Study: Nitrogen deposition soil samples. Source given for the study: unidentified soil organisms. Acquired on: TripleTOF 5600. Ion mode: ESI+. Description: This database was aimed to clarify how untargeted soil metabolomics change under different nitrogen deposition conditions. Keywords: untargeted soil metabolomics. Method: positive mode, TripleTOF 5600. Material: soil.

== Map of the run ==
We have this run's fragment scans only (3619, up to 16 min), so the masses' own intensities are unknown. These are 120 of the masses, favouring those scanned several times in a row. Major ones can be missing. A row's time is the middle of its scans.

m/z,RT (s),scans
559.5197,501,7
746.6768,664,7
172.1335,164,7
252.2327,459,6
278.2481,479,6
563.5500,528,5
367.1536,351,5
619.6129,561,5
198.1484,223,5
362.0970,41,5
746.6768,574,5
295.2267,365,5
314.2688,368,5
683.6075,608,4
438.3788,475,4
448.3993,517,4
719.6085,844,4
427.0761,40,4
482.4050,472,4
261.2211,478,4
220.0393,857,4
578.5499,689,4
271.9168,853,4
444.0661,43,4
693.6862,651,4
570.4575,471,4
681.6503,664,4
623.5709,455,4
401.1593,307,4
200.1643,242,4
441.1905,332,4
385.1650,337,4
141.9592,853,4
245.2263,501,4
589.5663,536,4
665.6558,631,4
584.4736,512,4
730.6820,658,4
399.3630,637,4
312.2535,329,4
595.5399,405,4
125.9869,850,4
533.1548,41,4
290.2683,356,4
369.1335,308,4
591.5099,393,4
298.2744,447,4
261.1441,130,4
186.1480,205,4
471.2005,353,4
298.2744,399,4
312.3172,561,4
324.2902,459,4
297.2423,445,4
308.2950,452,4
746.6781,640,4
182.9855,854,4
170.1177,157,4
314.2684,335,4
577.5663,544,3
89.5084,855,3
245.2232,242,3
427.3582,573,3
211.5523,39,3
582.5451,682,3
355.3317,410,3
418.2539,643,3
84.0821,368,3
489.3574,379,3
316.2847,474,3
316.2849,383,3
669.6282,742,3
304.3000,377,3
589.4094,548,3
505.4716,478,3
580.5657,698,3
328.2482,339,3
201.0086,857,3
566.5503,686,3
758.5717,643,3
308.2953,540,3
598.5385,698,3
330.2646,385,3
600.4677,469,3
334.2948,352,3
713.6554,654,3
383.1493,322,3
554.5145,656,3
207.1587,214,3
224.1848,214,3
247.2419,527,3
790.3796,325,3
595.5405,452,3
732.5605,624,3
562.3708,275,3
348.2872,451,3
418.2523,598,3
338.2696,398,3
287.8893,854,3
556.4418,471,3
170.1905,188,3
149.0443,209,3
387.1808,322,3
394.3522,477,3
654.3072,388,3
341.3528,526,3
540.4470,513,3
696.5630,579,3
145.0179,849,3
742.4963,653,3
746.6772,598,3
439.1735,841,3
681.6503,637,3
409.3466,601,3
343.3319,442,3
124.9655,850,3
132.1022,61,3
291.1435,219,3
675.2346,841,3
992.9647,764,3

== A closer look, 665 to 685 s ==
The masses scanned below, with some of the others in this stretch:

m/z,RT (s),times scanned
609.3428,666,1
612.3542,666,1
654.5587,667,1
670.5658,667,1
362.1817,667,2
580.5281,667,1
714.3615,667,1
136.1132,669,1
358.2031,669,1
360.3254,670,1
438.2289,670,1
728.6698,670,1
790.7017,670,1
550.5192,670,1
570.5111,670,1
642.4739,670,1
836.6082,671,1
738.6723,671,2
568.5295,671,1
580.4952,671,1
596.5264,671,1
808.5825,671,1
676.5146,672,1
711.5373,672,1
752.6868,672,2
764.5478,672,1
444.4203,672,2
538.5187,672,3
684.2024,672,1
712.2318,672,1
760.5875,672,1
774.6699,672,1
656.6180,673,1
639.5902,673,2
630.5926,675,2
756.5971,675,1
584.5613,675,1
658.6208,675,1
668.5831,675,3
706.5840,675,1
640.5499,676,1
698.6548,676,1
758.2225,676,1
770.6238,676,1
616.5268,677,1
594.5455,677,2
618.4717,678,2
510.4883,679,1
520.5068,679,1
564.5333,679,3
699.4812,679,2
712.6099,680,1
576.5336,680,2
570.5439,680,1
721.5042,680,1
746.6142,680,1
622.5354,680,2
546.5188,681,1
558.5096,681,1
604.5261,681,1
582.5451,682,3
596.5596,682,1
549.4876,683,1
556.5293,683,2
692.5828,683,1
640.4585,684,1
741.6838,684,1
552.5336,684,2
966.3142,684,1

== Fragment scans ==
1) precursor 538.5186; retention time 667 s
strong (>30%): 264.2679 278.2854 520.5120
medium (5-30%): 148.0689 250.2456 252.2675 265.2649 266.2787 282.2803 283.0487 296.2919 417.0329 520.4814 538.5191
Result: Level 3: Cer 34:1;O2 | C34H67NO3 | [M+H]+.
Peak formulas, by exact mass: m/z 538.5191 C34H68NO3+ (precursor) | m/z 520.5120 C34H66NO2+ (H2O lost) | m/z 282.2803 C18H36NO+ | m/z 278.2854 C19H36N+ | m/z 264.2679 C18H34N+ | m/z 252.2675 C17H34N+

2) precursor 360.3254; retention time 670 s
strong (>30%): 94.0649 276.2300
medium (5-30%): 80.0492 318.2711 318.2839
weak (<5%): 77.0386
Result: Tentative composition C24H42NO+. May be an in-source fragment.

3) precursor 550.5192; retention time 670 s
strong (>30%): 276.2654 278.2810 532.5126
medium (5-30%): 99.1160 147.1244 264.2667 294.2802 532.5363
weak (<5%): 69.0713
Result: Tentative composition C35H68NO3+. This scan alone may not settle the call.

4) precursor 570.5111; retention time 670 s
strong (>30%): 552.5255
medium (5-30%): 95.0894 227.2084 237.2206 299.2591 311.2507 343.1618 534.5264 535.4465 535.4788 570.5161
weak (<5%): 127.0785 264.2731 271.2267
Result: The ion is C34H68NO5+. Some main peaks are unassigned, so the spectrum may be mixed.

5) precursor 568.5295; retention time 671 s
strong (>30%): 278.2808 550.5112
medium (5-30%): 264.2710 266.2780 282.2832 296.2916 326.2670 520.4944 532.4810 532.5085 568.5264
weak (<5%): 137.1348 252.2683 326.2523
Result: Tentative composition C35H70NO4+. Another ion of the same compound would help confirm this.

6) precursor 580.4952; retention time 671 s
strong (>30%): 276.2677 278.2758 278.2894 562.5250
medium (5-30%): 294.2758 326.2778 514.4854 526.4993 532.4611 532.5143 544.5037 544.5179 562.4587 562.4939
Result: Tentative composition C35H66NO5+. Some main peaks are unassigned, so the spectrum may be mixed.

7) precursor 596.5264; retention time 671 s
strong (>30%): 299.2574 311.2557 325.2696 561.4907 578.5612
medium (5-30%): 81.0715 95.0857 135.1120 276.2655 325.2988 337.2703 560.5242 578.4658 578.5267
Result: The ion is C36H70NO5+. This scan alone may not settle the call.

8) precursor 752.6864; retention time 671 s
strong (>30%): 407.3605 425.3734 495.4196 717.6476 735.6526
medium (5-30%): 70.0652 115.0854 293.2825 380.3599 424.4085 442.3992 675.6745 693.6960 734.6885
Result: Tentative composition C45H90N3O5+. (p = 0.54).
Possible structures for C45H86N2O5 [M+NH4]+ (probability): CCCCCCCCC=CCCCCCCCCCC(=O)OC(CCCCCCCCCCC)CCCCCCCC(=O)NC(CCCN)C(=O)O 0.21 | CCCCCCCCC=CCCCCCCCCCC(=O)OC(CCCCCCCCCCCCCCCCC)CC(=O)NC(CCCN)C(=O)O (in silico) 0.04 | not listed 0.75
Peak formulas, by exact mass: m/z 717.6476 C45H85N2O4+ (H2O + NH3 lost) | m/z 675.6745 C44H87N2O2+ (CH3NO3 lost) | m/z 495.4196 C29H55N2O4+ | m/z 442.3992 C25H52N3O3+ | m/z 425.3734 C25H49N2O3+ | m/z 70.0652 C4H8N+

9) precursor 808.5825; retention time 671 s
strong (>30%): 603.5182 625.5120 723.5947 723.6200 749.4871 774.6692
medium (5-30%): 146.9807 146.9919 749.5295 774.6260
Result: Tentative composition C44H84NNaO8P+. (p = 0.63).
Peak formulas, by exact mass: m/z 749.5295 C41H77NNaO7P+•

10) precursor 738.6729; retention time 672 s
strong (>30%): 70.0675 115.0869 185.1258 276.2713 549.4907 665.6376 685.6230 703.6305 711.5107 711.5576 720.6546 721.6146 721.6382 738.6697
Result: Fragments with one fitting formula: 115.0869 C5H11N2O+.

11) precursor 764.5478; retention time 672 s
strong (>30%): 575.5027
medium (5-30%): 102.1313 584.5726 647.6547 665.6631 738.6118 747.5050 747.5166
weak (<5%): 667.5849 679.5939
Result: Fragments are those of a phosphatidylglycerol (or its isomer BMP). Mass fits PG 34:2, C40H75O10P, as [M+NH4]+.
Peak formulas, by exact mass: m/z 747.5166 C40H76O10P+ (NH3 lost) | m/z 575.5027 C37H67O4+

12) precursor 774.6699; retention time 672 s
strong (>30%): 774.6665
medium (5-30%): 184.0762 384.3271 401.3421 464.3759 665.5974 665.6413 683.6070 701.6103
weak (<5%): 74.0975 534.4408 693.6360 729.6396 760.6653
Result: Losses from the precursor: C3H9NO2 to 683.6070. Fragments with one fitting formula: 74.0975 C4H12N+.

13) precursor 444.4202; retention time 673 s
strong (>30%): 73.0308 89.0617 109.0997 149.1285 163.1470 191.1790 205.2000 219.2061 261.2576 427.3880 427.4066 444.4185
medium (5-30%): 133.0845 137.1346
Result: Tentative composition C30H54NO+. Some main peaks are unassigned, so the spectrum may be mixed.

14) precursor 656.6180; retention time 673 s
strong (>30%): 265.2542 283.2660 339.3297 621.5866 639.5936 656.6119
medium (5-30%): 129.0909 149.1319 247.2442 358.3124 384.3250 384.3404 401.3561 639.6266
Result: Tentative composition C40H82NO5+. Another ion of the same compound would help confirm this. (p = 0.75).
Peak formulas, by exact mass: m/z 656.6119 C40H82NO5+ (precursor) | m/z 639.5936 C40H79O5+ (NH3 lost) | m/z 621.5866 C40H77O4+ (H2O + NH3 lost) | m/z 358.3124 C24H40NO+ | m/z 265.2542 C18H33O+ | m/z 149.1319 C11H17+ | m/z 129.0909 C7H13O2+

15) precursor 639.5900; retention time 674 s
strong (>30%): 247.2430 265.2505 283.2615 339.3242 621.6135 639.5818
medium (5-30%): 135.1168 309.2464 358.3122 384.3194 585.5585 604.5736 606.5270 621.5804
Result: Tentative composition C40H79O5+. This scan alone may not settle the call.

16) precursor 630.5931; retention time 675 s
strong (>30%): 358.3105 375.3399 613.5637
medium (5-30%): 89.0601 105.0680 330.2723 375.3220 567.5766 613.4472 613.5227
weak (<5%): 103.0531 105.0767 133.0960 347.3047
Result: Tentatively CCCCCCCCCCCCCCCC(=O)NCc1cccc(CNC(=O)CCCCCCCCCCCCCCC)c1 or a related isomer (C40H72N2O2, [M+NH4]+). (p = 0.67).
Peak formulas, by exact mass: m/z 613.5637 C40H73N2O2+ (NH3 lost) | m/z 375.3399 C24H43N2O+ | m/z 358.3105 C24H40NO+

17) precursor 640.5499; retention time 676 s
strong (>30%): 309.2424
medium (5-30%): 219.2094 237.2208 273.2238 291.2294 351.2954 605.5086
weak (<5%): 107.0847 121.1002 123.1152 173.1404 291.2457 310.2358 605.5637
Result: Tentative composition C38H74NO6+. This scan alone may not settle the call. (p = 0.79).
Possible structures for C38H70O6 [M+NH4]+ (probability): CCCCCCC(O)CC=CCCCCCCCC(=O)OCCOC(=O)CCCCCCCC=CCC(O)CCCCCC 0.08 | not listed 0.92
Peak formulas, by exact mass: m/z 309.2424 C19H33O3+ | m/z 237.2208 C16H29O+ | m/z 107.0847 C8H11+

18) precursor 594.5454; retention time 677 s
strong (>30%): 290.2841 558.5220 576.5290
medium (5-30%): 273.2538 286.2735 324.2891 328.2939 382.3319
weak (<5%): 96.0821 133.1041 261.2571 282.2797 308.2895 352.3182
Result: The ion is C37H72NO4+. (p = 1.00).
Peak formulas, by exact mass: m/z 558.5220 C37H68NO2+ (2 H2O lost) | m/z 382.3319 C23H44NO3+ | m/z 324.2891 C20H38NO2+ | m/z 290.2841 C20H36N+ | m/z 286.2735 C17H36NO2+ | m/z 261.2571 C19H33+

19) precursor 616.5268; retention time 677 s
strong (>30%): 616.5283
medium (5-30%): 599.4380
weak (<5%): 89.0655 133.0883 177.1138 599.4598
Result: The ion is C37H71NNaO4+. Another ion of the same compound would help confirm this.

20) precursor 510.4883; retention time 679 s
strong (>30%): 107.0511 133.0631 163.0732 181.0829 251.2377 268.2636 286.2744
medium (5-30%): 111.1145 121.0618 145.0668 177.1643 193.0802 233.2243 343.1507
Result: Tentative composition C32H64NO3+. Another ion of the same compound would help confirm this. Some main peaks are unassigned, so the spectrum may be mixed.

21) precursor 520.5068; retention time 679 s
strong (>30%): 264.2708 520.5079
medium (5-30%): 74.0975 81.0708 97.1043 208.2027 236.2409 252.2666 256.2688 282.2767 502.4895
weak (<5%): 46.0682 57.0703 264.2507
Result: The ion is C34H66NO2+. (p = 0.97). Likely class: Sphingolipids. This scan alone may not settle the call.
Peak formulas, by exact mass: m/z 520.5079 C34H66NO2+ (precursor) | m/z 264.2708 C18H34N+ | m/z 81.0708 C6H9+ | m/z 74.0975 C4H12N+

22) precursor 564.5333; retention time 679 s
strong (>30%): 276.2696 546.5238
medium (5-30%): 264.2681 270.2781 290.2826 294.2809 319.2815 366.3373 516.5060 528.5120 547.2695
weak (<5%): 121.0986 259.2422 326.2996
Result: The ion is C36H70NO3+. (p = 1.00).
Peak formulas, by exact mass: m/z 546.5238 C36H68NO2+ (H2O lost) | m/z 528.5120 C36H66NO+ (2 H2O lost) | m/z 366.3373 C23H44NO2+ | m/z 294.2809 C19H36NO+ | m/z 276.2696 C19H34N+ | m/z 270.2781 C17H36NO+ | m/z 264.2681 C18H34N+ | m/z 259.2422 C19H31+

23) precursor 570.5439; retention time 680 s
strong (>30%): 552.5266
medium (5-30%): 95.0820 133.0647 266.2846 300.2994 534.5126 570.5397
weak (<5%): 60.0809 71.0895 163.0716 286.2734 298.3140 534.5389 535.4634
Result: Tentative composition C35H72NO4+. This scan alone may not settle the call.

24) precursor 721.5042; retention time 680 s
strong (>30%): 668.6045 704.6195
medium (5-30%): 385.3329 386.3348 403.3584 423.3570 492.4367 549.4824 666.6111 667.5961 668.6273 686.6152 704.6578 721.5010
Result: Tentative composition C38H74O10P+. Another ion of the same compound would help confirm this.

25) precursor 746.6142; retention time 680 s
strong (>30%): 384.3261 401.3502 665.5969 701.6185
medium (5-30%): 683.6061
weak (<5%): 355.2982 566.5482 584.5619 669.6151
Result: Formula candidates: C42H84NO9+, score 0.68. The first would be C42H83NO9 as [M+H]+. Assuming C42H84NO9+: assigned product ions: 566.5482 C36H72NO3+, 384.3261 C26H42NO+.

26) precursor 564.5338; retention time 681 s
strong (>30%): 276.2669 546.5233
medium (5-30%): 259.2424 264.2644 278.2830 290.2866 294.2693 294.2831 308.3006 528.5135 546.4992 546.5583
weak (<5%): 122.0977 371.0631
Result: The ion is C36H70NO3+. This scan alone may not settle the call.

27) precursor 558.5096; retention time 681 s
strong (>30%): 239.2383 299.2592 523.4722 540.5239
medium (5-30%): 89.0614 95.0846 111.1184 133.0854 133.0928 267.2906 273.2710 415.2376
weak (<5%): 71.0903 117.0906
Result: Fragments are those of a diacylglycerol. Mass fits DG 15:0_15:0, C33H64O5, as [M+NH4]+. The spectrum gives chain length, not branching or attachment site.
Peak formulas, by exact mass: m/z 523.4722 C33H63O4+ (H2O + NH3 lost) | m/z 299.2592 C18H35O3+ | m/z 239.2383 C16H31O+ | m/z 117.0906 C6H13O2+ | m/z 95.0846 C7H11+

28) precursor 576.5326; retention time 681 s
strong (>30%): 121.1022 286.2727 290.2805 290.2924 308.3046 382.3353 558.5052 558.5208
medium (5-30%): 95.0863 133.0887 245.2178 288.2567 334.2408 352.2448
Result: Tentative composition C37H70NO3+. This scan alone may not settle the call.

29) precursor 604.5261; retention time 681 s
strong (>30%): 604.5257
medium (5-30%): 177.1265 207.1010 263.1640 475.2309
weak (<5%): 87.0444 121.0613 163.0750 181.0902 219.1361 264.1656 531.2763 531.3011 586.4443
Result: The ion is C36H71NNaO4+. Another ion of the same compound would help confirm this.

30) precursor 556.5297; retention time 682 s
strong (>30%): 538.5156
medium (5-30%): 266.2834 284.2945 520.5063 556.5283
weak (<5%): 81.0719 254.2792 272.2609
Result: C34H69NO4, seen as [M+H]+: Cer 34:0;O3. Compound class: ceramide.
Peak formulas, by exact mass: m/z 556.5283 C34H70NO4+ (precursor) | m/z 520.5063 C34H66NO2+ (2 H2O lost) | m/z 284.2945 C18H38NO+ | m/z 266.2834 C18H36N+

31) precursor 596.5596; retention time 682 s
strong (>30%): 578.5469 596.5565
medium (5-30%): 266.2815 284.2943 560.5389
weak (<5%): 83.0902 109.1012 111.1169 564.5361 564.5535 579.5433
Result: The ion is C37H74NO4+. This scan alone may not settle the call.

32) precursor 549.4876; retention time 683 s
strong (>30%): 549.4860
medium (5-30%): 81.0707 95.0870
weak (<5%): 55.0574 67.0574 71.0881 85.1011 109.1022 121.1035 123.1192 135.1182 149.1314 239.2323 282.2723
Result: Fragments with one fitting formula: 109.1022 C8H13+, 85.1011 C6H13+, 81.0707 C6H9+.

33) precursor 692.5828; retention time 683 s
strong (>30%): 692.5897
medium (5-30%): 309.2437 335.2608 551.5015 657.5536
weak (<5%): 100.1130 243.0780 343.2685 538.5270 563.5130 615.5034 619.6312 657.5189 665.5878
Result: Fragments with one fitting formula: 100.1130 C6H14N+.

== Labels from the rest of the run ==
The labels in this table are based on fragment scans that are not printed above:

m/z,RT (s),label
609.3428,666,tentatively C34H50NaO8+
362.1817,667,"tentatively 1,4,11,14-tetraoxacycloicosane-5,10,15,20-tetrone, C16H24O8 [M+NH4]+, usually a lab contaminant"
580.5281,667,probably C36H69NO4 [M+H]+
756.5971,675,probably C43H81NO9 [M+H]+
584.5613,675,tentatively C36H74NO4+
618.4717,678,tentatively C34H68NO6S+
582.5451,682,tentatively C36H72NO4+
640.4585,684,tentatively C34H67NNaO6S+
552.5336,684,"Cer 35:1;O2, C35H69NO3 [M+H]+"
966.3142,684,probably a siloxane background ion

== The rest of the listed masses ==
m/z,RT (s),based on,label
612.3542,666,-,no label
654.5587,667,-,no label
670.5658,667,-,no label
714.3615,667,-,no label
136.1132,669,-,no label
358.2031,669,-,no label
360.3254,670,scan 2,tentatively C24H42NO+
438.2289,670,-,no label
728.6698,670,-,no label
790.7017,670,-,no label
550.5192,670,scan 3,tentatively C35H68NO3+
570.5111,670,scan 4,probably C34H68NO5+ (the spectrum may be mixed)
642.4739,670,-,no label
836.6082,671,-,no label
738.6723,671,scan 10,no label
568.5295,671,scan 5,tentatively C35H70NO4+
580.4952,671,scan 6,tentatively C35H66NO5+ (the spectrum may be mixed)
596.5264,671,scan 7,probably C36H70NO5+
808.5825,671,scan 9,tentatively C44H84NNaO8P+
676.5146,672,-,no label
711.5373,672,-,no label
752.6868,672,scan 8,tentatively C45H90N3O5+
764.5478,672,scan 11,"PG 34:2 or its isomer BMP, C40H75O10P [M+NH4]+"
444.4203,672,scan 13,tentatively C30H54NO+ (the spectrum may be mixed)
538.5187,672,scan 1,"Cer 34:1;O2, C34H67NO3 [M+H]+"
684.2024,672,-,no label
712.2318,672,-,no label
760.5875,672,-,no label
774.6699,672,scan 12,no label
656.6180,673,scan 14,tentatively C40H82NO5+
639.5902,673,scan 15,tentatively C40H79O5+
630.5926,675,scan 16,"tentatively CCCCCCCCCCCCCCCC(=O)NCc1cccc(CNC(=O)CCCCCCCCCCCCCCC)c1 or an isomer, C40H72N2O2 [M+NH4]+"
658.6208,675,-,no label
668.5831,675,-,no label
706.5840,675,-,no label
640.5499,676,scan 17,tentatively C38H74NO6+
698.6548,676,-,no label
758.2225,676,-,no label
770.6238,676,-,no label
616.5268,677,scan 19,probably C37H71NNaO4+
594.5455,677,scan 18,C37H72NO4+
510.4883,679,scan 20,tentatively C32H64NO3+ (the spectrum may be mixed)
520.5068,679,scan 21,probably C34H66NO2+
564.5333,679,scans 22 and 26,C36H70NO3+
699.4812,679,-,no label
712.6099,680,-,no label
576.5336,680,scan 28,tentatively C37H70NO3+
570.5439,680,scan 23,tentatively C35H72NO4+
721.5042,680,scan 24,tentatively C38H74O10P+
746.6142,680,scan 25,no label
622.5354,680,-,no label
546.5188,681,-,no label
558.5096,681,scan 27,"DG 15:0_15:0, C33H64O5 [M+NH4]+"
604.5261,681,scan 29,probably C36H71NNaO4+
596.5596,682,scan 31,probably C37H74NO4+
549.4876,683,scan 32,no label
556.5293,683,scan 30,"putatively Cer 34:0;O3, C34H69NO4 [M+H]+"
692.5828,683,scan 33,no label
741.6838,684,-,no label